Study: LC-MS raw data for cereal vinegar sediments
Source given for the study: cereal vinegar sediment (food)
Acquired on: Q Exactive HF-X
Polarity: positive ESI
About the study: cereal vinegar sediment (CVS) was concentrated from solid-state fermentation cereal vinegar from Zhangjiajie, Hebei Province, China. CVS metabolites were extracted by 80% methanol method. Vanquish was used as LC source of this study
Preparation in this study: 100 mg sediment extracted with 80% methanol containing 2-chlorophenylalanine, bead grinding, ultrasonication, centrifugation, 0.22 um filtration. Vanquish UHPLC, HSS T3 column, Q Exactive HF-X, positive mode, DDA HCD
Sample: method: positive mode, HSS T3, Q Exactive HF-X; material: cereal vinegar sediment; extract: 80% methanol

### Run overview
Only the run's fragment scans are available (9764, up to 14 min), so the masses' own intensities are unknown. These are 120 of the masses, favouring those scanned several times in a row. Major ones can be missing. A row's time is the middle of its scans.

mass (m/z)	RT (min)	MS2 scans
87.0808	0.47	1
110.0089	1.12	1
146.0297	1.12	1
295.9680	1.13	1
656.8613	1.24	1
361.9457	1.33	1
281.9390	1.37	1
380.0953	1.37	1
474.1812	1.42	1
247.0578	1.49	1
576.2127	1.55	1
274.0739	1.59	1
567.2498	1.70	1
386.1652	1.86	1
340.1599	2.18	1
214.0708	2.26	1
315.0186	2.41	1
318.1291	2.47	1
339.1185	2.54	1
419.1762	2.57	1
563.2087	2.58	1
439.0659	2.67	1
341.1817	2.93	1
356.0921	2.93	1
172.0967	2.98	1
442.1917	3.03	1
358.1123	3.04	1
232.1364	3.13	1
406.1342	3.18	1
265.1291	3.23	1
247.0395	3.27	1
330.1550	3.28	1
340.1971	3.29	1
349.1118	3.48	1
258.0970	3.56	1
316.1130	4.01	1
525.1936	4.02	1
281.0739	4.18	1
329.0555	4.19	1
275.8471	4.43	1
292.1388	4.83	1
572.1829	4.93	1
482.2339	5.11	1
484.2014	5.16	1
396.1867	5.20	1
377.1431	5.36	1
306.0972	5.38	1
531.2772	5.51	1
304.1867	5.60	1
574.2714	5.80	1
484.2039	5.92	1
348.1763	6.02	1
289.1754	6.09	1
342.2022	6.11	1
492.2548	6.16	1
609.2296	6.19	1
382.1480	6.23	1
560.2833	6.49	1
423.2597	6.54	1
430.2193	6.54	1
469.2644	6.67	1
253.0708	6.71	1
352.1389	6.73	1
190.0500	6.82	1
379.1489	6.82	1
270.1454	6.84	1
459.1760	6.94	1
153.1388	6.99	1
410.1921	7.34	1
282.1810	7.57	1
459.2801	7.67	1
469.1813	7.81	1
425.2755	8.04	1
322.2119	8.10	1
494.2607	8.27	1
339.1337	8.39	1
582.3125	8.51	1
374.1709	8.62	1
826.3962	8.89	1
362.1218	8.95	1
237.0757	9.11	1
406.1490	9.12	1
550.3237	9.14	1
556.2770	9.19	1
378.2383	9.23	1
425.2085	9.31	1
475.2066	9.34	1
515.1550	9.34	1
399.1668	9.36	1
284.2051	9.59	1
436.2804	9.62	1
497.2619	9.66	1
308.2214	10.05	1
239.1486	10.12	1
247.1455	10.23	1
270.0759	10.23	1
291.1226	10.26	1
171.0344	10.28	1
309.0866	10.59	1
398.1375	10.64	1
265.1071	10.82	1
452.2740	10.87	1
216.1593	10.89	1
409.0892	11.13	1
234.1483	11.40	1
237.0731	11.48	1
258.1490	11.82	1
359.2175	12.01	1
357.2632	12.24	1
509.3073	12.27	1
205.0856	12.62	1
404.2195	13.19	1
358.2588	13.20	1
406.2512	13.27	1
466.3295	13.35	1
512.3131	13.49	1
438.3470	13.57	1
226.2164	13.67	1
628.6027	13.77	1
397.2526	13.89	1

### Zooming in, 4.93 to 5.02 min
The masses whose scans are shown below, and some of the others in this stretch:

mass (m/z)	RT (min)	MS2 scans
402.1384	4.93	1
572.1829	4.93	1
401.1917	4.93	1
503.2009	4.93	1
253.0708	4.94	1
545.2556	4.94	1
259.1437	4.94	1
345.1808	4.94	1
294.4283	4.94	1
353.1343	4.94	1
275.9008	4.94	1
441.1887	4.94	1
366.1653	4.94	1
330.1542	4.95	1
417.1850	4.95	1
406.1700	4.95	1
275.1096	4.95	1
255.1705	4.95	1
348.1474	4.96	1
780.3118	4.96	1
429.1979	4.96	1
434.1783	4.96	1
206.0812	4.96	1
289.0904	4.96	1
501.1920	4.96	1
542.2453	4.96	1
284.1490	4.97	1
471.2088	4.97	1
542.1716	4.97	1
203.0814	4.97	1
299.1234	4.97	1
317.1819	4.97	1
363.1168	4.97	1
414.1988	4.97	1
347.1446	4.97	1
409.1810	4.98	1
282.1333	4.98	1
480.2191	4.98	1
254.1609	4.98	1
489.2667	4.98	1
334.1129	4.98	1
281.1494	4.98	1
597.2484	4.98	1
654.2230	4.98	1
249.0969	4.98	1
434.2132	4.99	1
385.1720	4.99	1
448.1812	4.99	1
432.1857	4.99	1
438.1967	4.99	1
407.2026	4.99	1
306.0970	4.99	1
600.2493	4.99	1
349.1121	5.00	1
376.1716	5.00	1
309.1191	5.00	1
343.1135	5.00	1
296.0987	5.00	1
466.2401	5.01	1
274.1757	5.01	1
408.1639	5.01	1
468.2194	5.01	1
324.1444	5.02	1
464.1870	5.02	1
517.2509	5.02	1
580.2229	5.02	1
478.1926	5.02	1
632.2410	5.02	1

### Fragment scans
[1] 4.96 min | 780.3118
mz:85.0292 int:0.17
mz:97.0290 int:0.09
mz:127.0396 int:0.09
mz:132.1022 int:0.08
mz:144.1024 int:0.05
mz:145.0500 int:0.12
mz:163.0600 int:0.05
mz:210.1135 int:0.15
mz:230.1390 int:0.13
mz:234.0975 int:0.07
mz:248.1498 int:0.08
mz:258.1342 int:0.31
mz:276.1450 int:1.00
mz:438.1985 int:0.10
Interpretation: Ion C30H54NO22+, likely [M+H]+ of C30H53NO22; structure open. (p = 0.87).
Peaks:
438.1985 C18H32NO11+
276.1450 C12H22NO6+
258.1342 C12H20NO5+
248.1498 C11H22NO5+
234.0975 C9H16NO6+
230.1390 C11H20NO4+
210.1135 C11H16NO3+
163.0600 C6H11O5+
145.0500 C6H9O4+
144.1024 C7H14NO2+
132.1022 C6H14NO2+
127.0396 C6H7O3+
97.0290 C5H5O2+
85.0292 C4H5O2+

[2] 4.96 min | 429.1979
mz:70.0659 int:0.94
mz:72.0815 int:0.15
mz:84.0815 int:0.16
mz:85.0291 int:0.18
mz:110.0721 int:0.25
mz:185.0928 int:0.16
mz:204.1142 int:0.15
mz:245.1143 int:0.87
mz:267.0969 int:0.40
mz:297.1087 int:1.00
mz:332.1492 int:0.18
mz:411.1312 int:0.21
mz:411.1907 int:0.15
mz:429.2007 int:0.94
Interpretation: Neutral losses: H2O to 411.1907. Ranked ion formulas (unconfirmed): C18H29N4O8+ 0.50. If right, neutral C18H28N4O8, [M+H]+. Under C18H29N4O8+: assigned product ions: 411.1907 C18H27N4O7+, 297.1087 C13H17N2O6+, 245.1143 C10H17N2O5+, 204.1142 C11H14N3O+, 185.0928 C8H13N2O3+, 110.0721 C5H8N3+, 85.0291 C4H5O2+, 84.0815 C5H10N+, 72.0815 C4H10N+, 70.0659 C4H8N+.

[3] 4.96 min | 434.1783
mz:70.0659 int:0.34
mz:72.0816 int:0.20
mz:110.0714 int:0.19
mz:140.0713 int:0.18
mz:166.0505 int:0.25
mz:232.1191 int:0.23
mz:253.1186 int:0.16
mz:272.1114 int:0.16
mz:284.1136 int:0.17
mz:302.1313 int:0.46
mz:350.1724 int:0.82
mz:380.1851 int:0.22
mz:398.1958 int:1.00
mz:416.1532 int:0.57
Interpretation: Small ions: 140.0713 C7H10NO2+, 110.0714 C5H8N3+, 72.0816 C4H10N+, 70.0659 C4H8N+.

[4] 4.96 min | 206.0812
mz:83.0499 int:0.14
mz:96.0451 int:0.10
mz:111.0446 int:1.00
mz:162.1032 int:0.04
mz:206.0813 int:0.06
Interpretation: The ion is C11H12NO3+. (p = 0.97).
Peaks:
206.0813 C11H12NO3+ precursor
111.0446 C6H7O2+ (loss of C5H5NO)
96.0451 C5H6NO+ (loss of C6H6O2)
83.0499 C5H7O+ (loss of C6H5NO2)

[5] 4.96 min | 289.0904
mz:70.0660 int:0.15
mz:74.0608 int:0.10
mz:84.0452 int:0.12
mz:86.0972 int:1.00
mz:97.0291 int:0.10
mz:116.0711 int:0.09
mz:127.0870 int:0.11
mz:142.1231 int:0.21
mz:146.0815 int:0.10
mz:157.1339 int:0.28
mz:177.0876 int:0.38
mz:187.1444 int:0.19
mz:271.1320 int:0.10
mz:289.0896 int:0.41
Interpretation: Small ions: 146.0815 C6H12NO3+, 127.0870 C6H11N2O+, 116.0711 C5H10NO2+, 97.0291 C5H5O2+, 86.0972 C5H12N+, 84.0452 C4H6NO+, 74.0608 C3H8NO+, 70.0660 C4H8N+.

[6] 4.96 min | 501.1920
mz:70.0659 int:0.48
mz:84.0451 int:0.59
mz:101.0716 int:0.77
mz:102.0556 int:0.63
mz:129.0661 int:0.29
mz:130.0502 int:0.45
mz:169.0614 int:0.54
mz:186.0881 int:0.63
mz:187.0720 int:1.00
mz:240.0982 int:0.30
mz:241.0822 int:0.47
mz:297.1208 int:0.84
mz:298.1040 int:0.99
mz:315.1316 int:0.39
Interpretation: Small ions: 169.0614 C7H9N2O3+, 130.0502 C5H8NO3+, 129.0661 C5H9N2O2+, 102.0556 C4H8NO2+, 101.0716 C4H9N2O+, 84.0451 C4H6NO+, 70.0659 C4H8N+.

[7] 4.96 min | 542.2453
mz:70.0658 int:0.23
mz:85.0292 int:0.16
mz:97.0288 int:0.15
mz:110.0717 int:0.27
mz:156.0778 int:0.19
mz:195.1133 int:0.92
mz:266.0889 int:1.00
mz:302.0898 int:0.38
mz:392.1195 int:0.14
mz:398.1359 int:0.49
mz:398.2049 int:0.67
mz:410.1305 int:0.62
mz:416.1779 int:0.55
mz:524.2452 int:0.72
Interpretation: Small ions: 156.0778 C6H10N3O2+, 110.0717 C5H8N3+, 97.0288 C5H5O2+, 85.0292 C4H5O2+, 70.0658 C4H8N+.

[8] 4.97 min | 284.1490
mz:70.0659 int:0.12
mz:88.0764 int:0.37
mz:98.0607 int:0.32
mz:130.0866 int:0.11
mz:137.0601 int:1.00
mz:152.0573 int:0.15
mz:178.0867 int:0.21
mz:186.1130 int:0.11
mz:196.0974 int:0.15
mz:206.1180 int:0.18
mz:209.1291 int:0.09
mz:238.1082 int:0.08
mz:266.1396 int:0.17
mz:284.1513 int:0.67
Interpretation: Ion C14H22NO5+, likely [M+H]+ of C14H21NO5; structure open. (p = 0.88).
Peaks:
284.1513 C14H22NO5+ precursor
266.1396 C14H20NO4+ (loss of H2O)
238.1082 C12H16NO4+ (loss of C2H6O)
206.1180 C12H16NO2+ (loss of C2H6O3)
196.0974 C10H14NO3+ (loss of C4H8O2)
186.1130 C9H16NO3+ (loss of C5H6O2)
178.0867 C10H12NO2+ (loss of C4H10O3)
137.0601 C8H9O2+ (loss of C6H13NO3)
130.0866 C6H12NO2+ (loss of C8H10O3)
98.0607 C5H8NO+ (loss of C9H14O4)
88.0764 C4H10NO+ (loss of C10H12O4)
70.0659 C4H8N+

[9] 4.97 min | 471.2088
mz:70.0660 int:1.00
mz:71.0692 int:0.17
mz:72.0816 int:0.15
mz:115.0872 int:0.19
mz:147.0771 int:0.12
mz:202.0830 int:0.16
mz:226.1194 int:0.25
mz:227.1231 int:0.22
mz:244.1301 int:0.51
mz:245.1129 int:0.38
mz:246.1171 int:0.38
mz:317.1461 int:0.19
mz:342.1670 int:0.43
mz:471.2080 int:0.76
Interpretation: Neutral losses: C5H7NO3 to 342.1670. Small ions: 147.0771 C5H11N2O3+, 115.0872 C5H11N2O+, 72.0816 C4H10N+, 70.0660 C4H8N+.

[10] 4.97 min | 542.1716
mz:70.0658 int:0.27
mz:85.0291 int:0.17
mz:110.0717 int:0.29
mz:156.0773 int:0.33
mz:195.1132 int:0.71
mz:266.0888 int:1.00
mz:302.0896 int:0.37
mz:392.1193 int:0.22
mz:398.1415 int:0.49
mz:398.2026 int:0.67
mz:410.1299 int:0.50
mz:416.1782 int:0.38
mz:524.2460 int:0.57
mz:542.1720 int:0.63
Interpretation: Small ions: 156.0773 C6H10N3O2+, 110.0717 C5H8N3+, 85.0291 C4H5O2+, 70.0658 C4H8N+.

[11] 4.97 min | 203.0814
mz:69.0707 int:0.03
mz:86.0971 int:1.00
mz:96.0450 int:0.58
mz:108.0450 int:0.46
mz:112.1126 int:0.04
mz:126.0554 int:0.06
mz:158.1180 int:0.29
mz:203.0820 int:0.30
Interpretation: Small ions: 126.0554 C6H8NO2+, 108.0450 C6H6NO+, 96.0450 C5H6NO+.

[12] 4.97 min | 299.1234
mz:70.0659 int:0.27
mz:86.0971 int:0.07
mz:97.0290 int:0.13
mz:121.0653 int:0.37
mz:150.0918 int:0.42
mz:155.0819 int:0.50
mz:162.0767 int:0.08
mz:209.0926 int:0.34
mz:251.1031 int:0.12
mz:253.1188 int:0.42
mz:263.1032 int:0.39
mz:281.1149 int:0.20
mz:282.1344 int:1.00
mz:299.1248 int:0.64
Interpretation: Tentative composition C13H19N2O6+. This ion alone may not settle the call. (p = 0.66).
Peaks:
299.1248 C13H19N2O6+ precursor
281.1149 C13H17N2O5+ (loss of H2O)
263.1032 C13H15N2O4+ (loss of 2 H2O)
253.1188 C12H17N2O4+ (loss of CH2O2)
251.1031 C12H15N2O4+ (loss of CH4O2)
209.0926 C10H13N2O3+ (loss of C3H6O3)
162.0767 C6H12NO4+ (loss of C7H7NO2)
155.0819 C7H11N2O2+ (loss of C6H8O4)
150.0918 C9H12NO+ (loss of C4H7NO5)
121.0653 C8H9O+ (loss of C5H10N2O5)
97.0290 C5H5O2+
86.0971 C5H12N+
70.0659 C4H8N+

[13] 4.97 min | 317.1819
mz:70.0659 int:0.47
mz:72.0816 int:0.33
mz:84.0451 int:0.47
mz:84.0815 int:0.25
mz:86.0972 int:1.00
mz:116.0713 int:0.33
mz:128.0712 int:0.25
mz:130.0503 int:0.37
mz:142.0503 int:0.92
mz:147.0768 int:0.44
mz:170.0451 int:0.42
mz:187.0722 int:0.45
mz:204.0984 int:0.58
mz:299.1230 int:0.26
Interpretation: Small ions: 147.0768 C5H11N2O3+, 142.0503 C6H8NO3+, 130.0503 C5H8NO3+, 128.0712 C6H10NO2+, 116.0713 C5H10NO2+, 86.0972 C5H12N+, 84.0815 C5H10N+, 84.0451 C4H6NO+, 72.0816 C4H10N+, 70.0659 C4H8N+.

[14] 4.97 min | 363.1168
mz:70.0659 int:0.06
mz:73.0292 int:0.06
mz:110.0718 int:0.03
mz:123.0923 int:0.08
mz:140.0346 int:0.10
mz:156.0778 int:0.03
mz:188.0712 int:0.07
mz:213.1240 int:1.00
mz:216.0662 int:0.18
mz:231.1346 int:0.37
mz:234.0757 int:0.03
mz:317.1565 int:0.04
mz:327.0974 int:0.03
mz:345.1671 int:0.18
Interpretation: Small ions: 140.0346 C6H6NO3+, 123.0923 C7H11N2+, 73.0292 C3H5O2+, 70.0659 C4H8N+.

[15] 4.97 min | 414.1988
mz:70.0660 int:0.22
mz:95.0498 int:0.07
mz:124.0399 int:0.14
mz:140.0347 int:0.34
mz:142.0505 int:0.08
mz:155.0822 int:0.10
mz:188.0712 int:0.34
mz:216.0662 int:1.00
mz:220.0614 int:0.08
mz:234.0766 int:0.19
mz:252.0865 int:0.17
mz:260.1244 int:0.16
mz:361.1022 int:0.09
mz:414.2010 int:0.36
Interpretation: Small ions: 155.0822 C7H11N2O2+, 142.0505 C6H8NO3+, 140.0347 C6H6NO3+, 124.0399 C6H6NO2+, 95.0498 C6H7O+, 70.0660 C4H8N+.

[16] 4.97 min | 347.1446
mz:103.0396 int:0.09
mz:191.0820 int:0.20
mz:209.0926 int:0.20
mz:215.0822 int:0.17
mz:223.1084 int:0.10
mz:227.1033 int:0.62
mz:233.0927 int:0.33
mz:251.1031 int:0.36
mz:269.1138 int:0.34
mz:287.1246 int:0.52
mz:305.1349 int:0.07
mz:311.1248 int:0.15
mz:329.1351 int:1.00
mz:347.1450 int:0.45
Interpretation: Ion C14H23N2O8+, likely [M+H]+ of C14H22N2O8; structure open. (p = 1.00). Class: Diazines.
Peaks:
347.1450 C14H23N2O8+ precursor
329.1351 C14H21N2O7+ (loss of H2O)
311.1248 C14H19N2O6+ (loss of 2 H2O)
305.1349 C12H21N2O7+ (loss of C2H2O)
287.1246 C12H19N2O6+ (loss of C2H4O2)
269.1138 C12H17N2O5+ (loss of C2H6O3)
251.1031 C12H15N2O4+
233.0927 C12H13N2O3+
227.1033 C10H15N2O4+ (loss of C4H8O4)
223.1084 C11H15N2O3+ (loss of C3H8O5)
215.0822 C12H11N2O2+
209.0926 C10H13N2O3+ (loss of C4H10O5)
103.0396 C4H7O3+

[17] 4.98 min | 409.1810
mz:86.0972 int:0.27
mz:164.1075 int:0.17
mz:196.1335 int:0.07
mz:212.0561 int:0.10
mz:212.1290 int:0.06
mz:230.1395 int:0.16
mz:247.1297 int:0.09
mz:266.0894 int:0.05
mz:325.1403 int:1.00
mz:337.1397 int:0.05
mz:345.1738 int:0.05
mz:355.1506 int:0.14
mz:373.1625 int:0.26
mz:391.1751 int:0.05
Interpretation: Ion C16H29N2O10+, likely [M+H]+ of C16H28N2O10; structure open. (p = 0.97). Class: Carboxylic acids and derivatives.
Structure candidates for C16H28N2O10 [M+H]+, most likely first:
N-(1-deoxyfructos-1-yl)-isoleucyl-aspartate, CCC(C)C(NCC1(O)OCC(O)C(O)C1O)C(=O)NC(CC(=O)O)C(=O)O, p=0.24
CC(C)CC(NCC(=O)C(O)C(O)C(O)CO)C(=O)NC(CC(=O)O)C(=O)O (in silico), p=0.04
not listed, p=0.72
Peaks:
373.1625 C16H25N2O8+ (loss of 2 H2O)
355.1506 C16H23N2O7+ (loss of 3 H2O)
337.1397 C16H21N2O6+
325.1403 C15H21N2O6+
247.1297 C10H19N2O5+ (loss of C6H10O5)
230.1395 C11H20NO4+ (loss of C5H9NO6)
212.1290 C11H18NO3+ (loss of C5H11NO7)
212.0561 C9H10NO5+
196.1335 C11H18NO2+
164.1075 C10H14NO+
86.0972 C5H12N+

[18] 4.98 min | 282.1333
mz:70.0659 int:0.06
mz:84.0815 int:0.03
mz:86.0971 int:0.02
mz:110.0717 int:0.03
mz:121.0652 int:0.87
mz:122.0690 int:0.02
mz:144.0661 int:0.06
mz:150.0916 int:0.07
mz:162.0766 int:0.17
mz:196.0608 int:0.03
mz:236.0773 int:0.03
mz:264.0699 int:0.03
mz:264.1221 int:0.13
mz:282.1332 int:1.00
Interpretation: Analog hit: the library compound | O=C(O)C(O)C(O)C(O)C(O)CNCCc1ccc(O)cc1 | [M+H]+ | delta -34.0055 | -H2O2. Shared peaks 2, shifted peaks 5. Ion C14H20NO5+, neutral C14H19NO5. Treat the relationship as a lead only.
Peaks:
282.1332 C14H20NO5+ precursor
162.0766 C6H12NO4+ (loss of C8H8O)
150.0916 C9H12NO+ (loss of C5H8O4)
144.0661 C6H10NO3+ (loss of C8H10O2)
121.0652 C8H9O+ (loss of C6H11NO4)

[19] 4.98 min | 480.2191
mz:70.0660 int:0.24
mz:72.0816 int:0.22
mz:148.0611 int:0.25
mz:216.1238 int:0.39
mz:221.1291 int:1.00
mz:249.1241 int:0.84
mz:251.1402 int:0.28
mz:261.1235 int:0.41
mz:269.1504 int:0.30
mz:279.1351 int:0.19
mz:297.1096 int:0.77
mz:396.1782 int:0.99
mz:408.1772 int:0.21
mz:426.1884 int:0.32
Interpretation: Neutral losses: 3 H2O to 426.1884. Small ions: 148.0611 C5H10NO4+, 72.0816 C4H10N+.

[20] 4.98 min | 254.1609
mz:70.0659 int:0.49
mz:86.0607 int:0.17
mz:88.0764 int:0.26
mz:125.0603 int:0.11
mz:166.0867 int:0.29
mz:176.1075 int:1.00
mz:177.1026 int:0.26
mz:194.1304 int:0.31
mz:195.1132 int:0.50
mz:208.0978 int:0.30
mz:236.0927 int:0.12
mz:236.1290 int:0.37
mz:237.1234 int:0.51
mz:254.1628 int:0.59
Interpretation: Tentative composition C11H20N5O2+. This spectrum alone may not be enough to confirm it. (p = 0.60).
Structure candidates for C11H19N5O2 [M+H]+, most likely first:
Verpacamide A, NC(N)=NCCCC1NC(=O)C2CCCN2C1=O, p=0.30
not listed, p=0.70
Peaks:
254.1628 C11H20N5O2+ precursor
195.1132 C10H15N2O2+ (loss of CH5N3)
194.1304 C10H16N3O+ (loss of CH4N2O)
177.1026 C10H13N2O+ (loss of CH7N3O)
166.0867 C9H12NO2+ (loss of C2H8N4)
125.0603 C7H9O2+ (loss of C4H11N5)
88.0764 C4H10NO+ (loss of C7H10N4O)
86.0607 C4H8NO+ (loss of C7H12N4O)
70.0659 C4H8N+ (loss of C7H12N4O2)

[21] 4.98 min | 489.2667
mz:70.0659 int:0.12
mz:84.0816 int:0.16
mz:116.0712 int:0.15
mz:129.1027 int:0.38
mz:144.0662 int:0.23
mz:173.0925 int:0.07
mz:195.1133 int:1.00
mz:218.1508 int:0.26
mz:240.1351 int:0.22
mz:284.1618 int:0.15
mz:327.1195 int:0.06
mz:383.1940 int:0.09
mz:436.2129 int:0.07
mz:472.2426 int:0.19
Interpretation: Ion C20H37N6O8+, likely [M+H]+ of C20H36N6O8; structure open. (p = 0.96). Class: Carboxylic acids and derivatives.
Peaks:
472.2426 C20H34N5O8+ (loss of NH3)
383.1940 C17H27N4O6+ (loss of C3H10N2O2)
327.1195 C14H19N2O7+ (loss of C6H18N4O)
284.1618 C13H22N3O4+
240.1351 C11H18N3O3+
218.1508 C9H20N3O3+
195.1133 C10H15N2O2+
173.0925 C7H13N2O3+
144.0662 C6H10NO3+
129.1027 C6H13N2O+
116.0712 C5H10NO2+
84.0816 C5H10N+
70.0659 C4H8N+

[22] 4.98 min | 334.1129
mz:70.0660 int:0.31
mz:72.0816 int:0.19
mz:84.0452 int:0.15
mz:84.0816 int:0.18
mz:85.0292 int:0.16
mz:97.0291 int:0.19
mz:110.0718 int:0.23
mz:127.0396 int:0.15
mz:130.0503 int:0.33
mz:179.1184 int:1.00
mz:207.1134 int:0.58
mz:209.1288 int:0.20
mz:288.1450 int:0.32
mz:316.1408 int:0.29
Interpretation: Small ions: 130.0503 C5H8NO3+, 127.0396 C6H7O3+, 110.0718 C5H8N3+, 97.0291 C5H5O2+, 85.0292 C4H5O2+, 84.0816 C5H10N+, 84.0452 C4H6NO+, 72.0816 C4H10N+, 70.0660 C4H8N+.

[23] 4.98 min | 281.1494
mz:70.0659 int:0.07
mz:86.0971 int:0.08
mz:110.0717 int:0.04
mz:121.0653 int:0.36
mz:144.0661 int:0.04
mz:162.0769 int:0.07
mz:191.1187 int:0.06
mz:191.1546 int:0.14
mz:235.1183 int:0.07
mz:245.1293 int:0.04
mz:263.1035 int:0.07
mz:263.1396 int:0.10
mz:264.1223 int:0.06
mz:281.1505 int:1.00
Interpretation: The ion is C14H21N2O4+. This ion alone may not settle the call. (p = 0.95).
Peaks:
281.1505 C14H21N2O4+ precursor
263.1396 C14H19N2O3+ (loss of H2O)
245.1293 C14H17N2O2+ (loss of 2 H2O)
191.1546 C12H19N2+ (loss of C2H2O4)
191.1187 C11H15N2O+ (loss of C3H6O3)
162.0769 C6H12NO4+ (loss of C8H9N)
144.0661 C6H10NO3+ (loss of C8H11NO)
121.0653 C8H9O+ (loss of C6H12N2O3)
86.0971 C5H12N+ (loss of C9H9NO4)
70.0659 C4H8N+

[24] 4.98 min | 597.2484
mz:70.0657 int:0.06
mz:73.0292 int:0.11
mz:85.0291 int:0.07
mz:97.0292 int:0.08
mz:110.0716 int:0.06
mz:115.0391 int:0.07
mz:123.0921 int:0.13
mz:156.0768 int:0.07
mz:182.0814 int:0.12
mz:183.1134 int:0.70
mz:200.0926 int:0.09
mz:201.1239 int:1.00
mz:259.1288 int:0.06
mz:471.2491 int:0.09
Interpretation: Small ions: 123.0921 C7H11N2+, 115.0391 C5H7O3+, 110.0716 C5H8N3+, 97.0292 C5H5O2+, 85.0291 C4H5O2+, 73.0292 C3H5O2+, 70.0657 C4H8N+.

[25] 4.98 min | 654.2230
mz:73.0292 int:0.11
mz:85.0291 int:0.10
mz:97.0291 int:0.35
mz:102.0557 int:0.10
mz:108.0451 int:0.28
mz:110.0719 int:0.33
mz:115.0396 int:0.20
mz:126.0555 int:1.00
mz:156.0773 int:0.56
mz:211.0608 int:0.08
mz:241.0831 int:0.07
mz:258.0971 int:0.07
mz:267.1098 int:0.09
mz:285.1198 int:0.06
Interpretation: Small ions: 156.0773 C6H10N3O2+, 126.0555 C6H8NO2+, 115.0396 C5H7O3+, 110.0719 C5H8N3+, 108.0451 C6H6NO+, 102.0557 C4H8NO2+, 97.0291 C5H5O2+, 85.0291 C4H5O2+, 73.0292 C3H5O2+.

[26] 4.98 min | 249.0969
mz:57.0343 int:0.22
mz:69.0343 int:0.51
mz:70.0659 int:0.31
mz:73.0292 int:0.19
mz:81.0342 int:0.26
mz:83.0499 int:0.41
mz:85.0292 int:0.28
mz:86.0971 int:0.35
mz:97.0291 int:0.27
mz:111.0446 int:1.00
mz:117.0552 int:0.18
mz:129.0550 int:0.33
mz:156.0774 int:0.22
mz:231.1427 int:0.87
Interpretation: Neutral losses: C5H8O4 to 117.0552, C6H12O6 to 69.0343. Small ions: 156.0774 C6H10N3O2+, 129.0550 C6H9O3+, 117.0552 C5H9O3+, 111.0446 C6H7O2+, 97.0291 C5H5O2+, 86.0971 C5H12N+, 85.0292 C4H5O2+, 83.0499 C5H7O+, 81.0342 C5H5O+, 73.0292 C3H5O2+, 70.0659 C4H8N+, 69.0343 C4H5O+, 57.0343 C3H5O+.

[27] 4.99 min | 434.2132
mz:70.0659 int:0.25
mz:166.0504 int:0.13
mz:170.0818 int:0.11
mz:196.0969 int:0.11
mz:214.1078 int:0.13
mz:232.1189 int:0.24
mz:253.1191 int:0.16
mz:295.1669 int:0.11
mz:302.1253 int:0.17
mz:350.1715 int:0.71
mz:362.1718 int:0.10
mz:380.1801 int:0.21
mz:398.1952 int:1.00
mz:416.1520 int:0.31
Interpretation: Neutral losses: 2 H2O to 398.1952. Small ions: 170.0818 C8H12NO3+, 70.0659 C4H8N+.

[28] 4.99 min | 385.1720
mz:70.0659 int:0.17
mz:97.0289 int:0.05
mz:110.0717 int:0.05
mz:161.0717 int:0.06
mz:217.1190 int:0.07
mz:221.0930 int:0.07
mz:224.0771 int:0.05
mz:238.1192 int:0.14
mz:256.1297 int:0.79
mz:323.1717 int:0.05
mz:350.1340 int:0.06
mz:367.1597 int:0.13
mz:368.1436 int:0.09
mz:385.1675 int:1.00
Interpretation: Neutral losses: C5H7NO3 to 256.1297. Ranked ion formulas (unconfirmed): C16H25N4O7+ 0.67. If right, neutral C16H24N4O7, [M+H]+. Under C16H25N4O7+: assigned product ions: 323.1717 C15H23N4O4+, 256.1297 C11H18N3O4+, 238.1192 C11H16N3O3+, 224.0771 C7H14NO7+, 221.0930 C11H13N2O3+, 217.1190 C9H17N2O4+, 161.0717 C9H9N2O+, 110.0717 C5H8N3+, 97.0289 C5H5O2+, 70.0659 C4H8N+.

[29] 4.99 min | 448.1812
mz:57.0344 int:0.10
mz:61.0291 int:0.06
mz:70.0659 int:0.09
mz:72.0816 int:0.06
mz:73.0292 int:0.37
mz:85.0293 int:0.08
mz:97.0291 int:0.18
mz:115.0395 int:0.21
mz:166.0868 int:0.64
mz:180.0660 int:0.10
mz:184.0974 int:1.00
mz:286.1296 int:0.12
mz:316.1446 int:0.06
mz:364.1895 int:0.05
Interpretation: Tentative composition C19H30NO11+. (p = 0.84).
Peaks:
286.1296 C13H20NO6+ (loss of C6H10O5)
184.0974 C9H14NO3+
180.0660 C9H10NO3+
166.0868 C9H12NO2+
115.0395 C5H7O3+
97.0291 C5H5O2+
85.0293 C4H5O2+
73.0292 C3H5O2+
72.0816 C4H10N+
70.0659 C4H8N+
61.0291 C2H5O2+
57.0344 C3H5O+

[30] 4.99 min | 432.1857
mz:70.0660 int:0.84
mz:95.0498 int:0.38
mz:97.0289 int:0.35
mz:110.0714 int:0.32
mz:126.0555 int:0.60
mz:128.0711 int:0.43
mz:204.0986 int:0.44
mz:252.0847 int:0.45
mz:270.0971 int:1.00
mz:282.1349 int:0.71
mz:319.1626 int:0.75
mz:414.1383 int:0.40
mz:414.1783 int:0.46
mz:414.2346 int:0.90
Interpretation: Tentative composition C19H30NO10+. (p = 0.72).
Peaks:
414.1783 C19H28NO9+ (loss of H2O)
282.1349 C14H20NO5+ (loss of C5H10O5)
128.0711 C6H10NO2+
126.0555 C6H8NO2+
97.0289 C5H5O2+
95.0498 C6H7O+
70.0660 C4H8N+

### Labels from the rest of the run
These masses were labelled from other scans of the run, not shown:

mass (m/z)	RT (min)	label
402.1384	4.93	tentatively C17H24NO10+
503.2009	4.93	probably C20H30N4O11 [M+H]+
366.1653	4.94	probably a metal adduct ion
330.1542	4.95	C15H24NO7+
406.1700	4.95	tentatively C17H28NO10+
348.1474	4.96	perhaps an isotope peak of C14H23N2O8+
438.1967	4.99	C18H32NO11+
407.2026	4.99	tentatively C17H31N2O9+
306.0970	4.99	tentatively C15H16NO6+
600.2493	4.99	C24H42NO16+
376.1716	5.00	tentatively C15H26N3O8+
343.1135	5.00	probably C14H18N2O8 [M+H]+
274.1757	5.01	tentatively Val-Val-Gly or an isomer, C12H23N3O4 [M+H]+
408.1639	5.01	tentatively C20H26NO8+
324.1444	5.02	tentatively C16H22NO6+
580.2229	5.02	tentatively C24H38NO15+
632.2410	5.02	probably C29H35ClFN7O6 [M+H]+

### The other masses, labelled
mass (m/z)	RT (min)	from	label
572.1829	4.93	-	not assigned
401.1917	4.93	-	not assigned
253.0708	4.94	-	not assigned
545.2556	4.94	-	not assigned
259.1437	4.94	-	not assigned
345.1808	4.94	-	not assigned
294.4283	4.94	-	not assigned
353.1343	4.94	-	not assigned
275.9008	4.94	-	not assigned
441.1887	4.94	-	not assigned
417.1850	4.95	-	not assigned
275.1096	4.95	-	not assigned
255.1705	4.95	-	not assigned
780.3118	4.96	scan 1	probably C30H53NO22 [M+H]+
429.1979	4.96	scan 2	not assigned
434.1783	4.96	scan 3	not assigned
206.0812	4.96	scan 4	C11H12NO3+
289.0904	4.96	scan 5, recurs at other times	not assigned (perhaps background, or a peak's tail)
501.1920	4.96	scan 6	not assigned
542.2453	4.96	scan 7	not assigned
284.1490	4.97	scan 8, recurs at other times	probably C14H21NO5 [M+H]+ (perhaps background, or a peak's tail)
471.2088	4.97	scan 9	not assigned
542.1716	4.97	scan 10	not assigned
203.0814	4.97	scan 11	not assigned
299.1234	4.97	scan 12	tentatively C13H19N2O6+
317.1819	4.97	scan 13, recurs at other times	not assigned (perhaps background, or a peak's tail)
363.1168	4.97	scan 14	not assigned
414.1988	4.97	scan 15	not assigned
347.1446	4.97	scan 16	probably C14H22N2O8 [M+H]+
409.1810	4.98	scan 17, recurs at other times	probably C16H28N2O10 [M+H]+ (perhaps background, or a peak's tail)
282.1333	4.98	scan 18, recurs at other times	probably C14H19NO5 [M+H]+ (perhaps background, or a peak's tail)
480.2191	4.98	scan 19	not assigned
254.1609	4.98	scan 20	tentatively C11H20N5O2+
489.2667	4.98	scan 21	probably C20H36N6O8 [M+H]+
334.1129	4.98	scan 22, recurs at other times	not assigned (perhaps background, or a peak's tail)
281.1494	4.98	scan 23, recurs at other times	probably C14H21N2O4+ (perhaps background, or a peak's tail)
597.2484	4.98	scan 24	not assigned
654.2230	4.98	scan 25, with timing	probably [M+Na]+ of the molecule that gives 632.2410 (C29H35ClFN7O6)
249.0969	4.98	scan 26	not assigned
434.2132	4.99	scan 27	not assigned
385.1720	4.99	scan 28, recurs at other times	not assigned (perhaps background, or a peak's tail)
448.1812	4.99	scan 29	tentatively C19H30NO11+
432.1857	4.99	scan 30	tentatively C19H30NO10+
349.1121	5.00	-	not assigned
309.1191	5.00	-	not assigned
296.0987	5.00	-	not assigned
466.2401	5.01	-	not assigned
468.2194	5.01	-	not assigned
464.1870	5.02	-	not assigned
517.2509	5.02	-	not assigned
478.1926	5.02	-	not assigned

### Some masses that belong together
- At 5.02 min, 2 masses probably come from one molecule, C29H35ClFN7O6: 632.2410 [M+H]+ and 654.2230 [M+Na]+.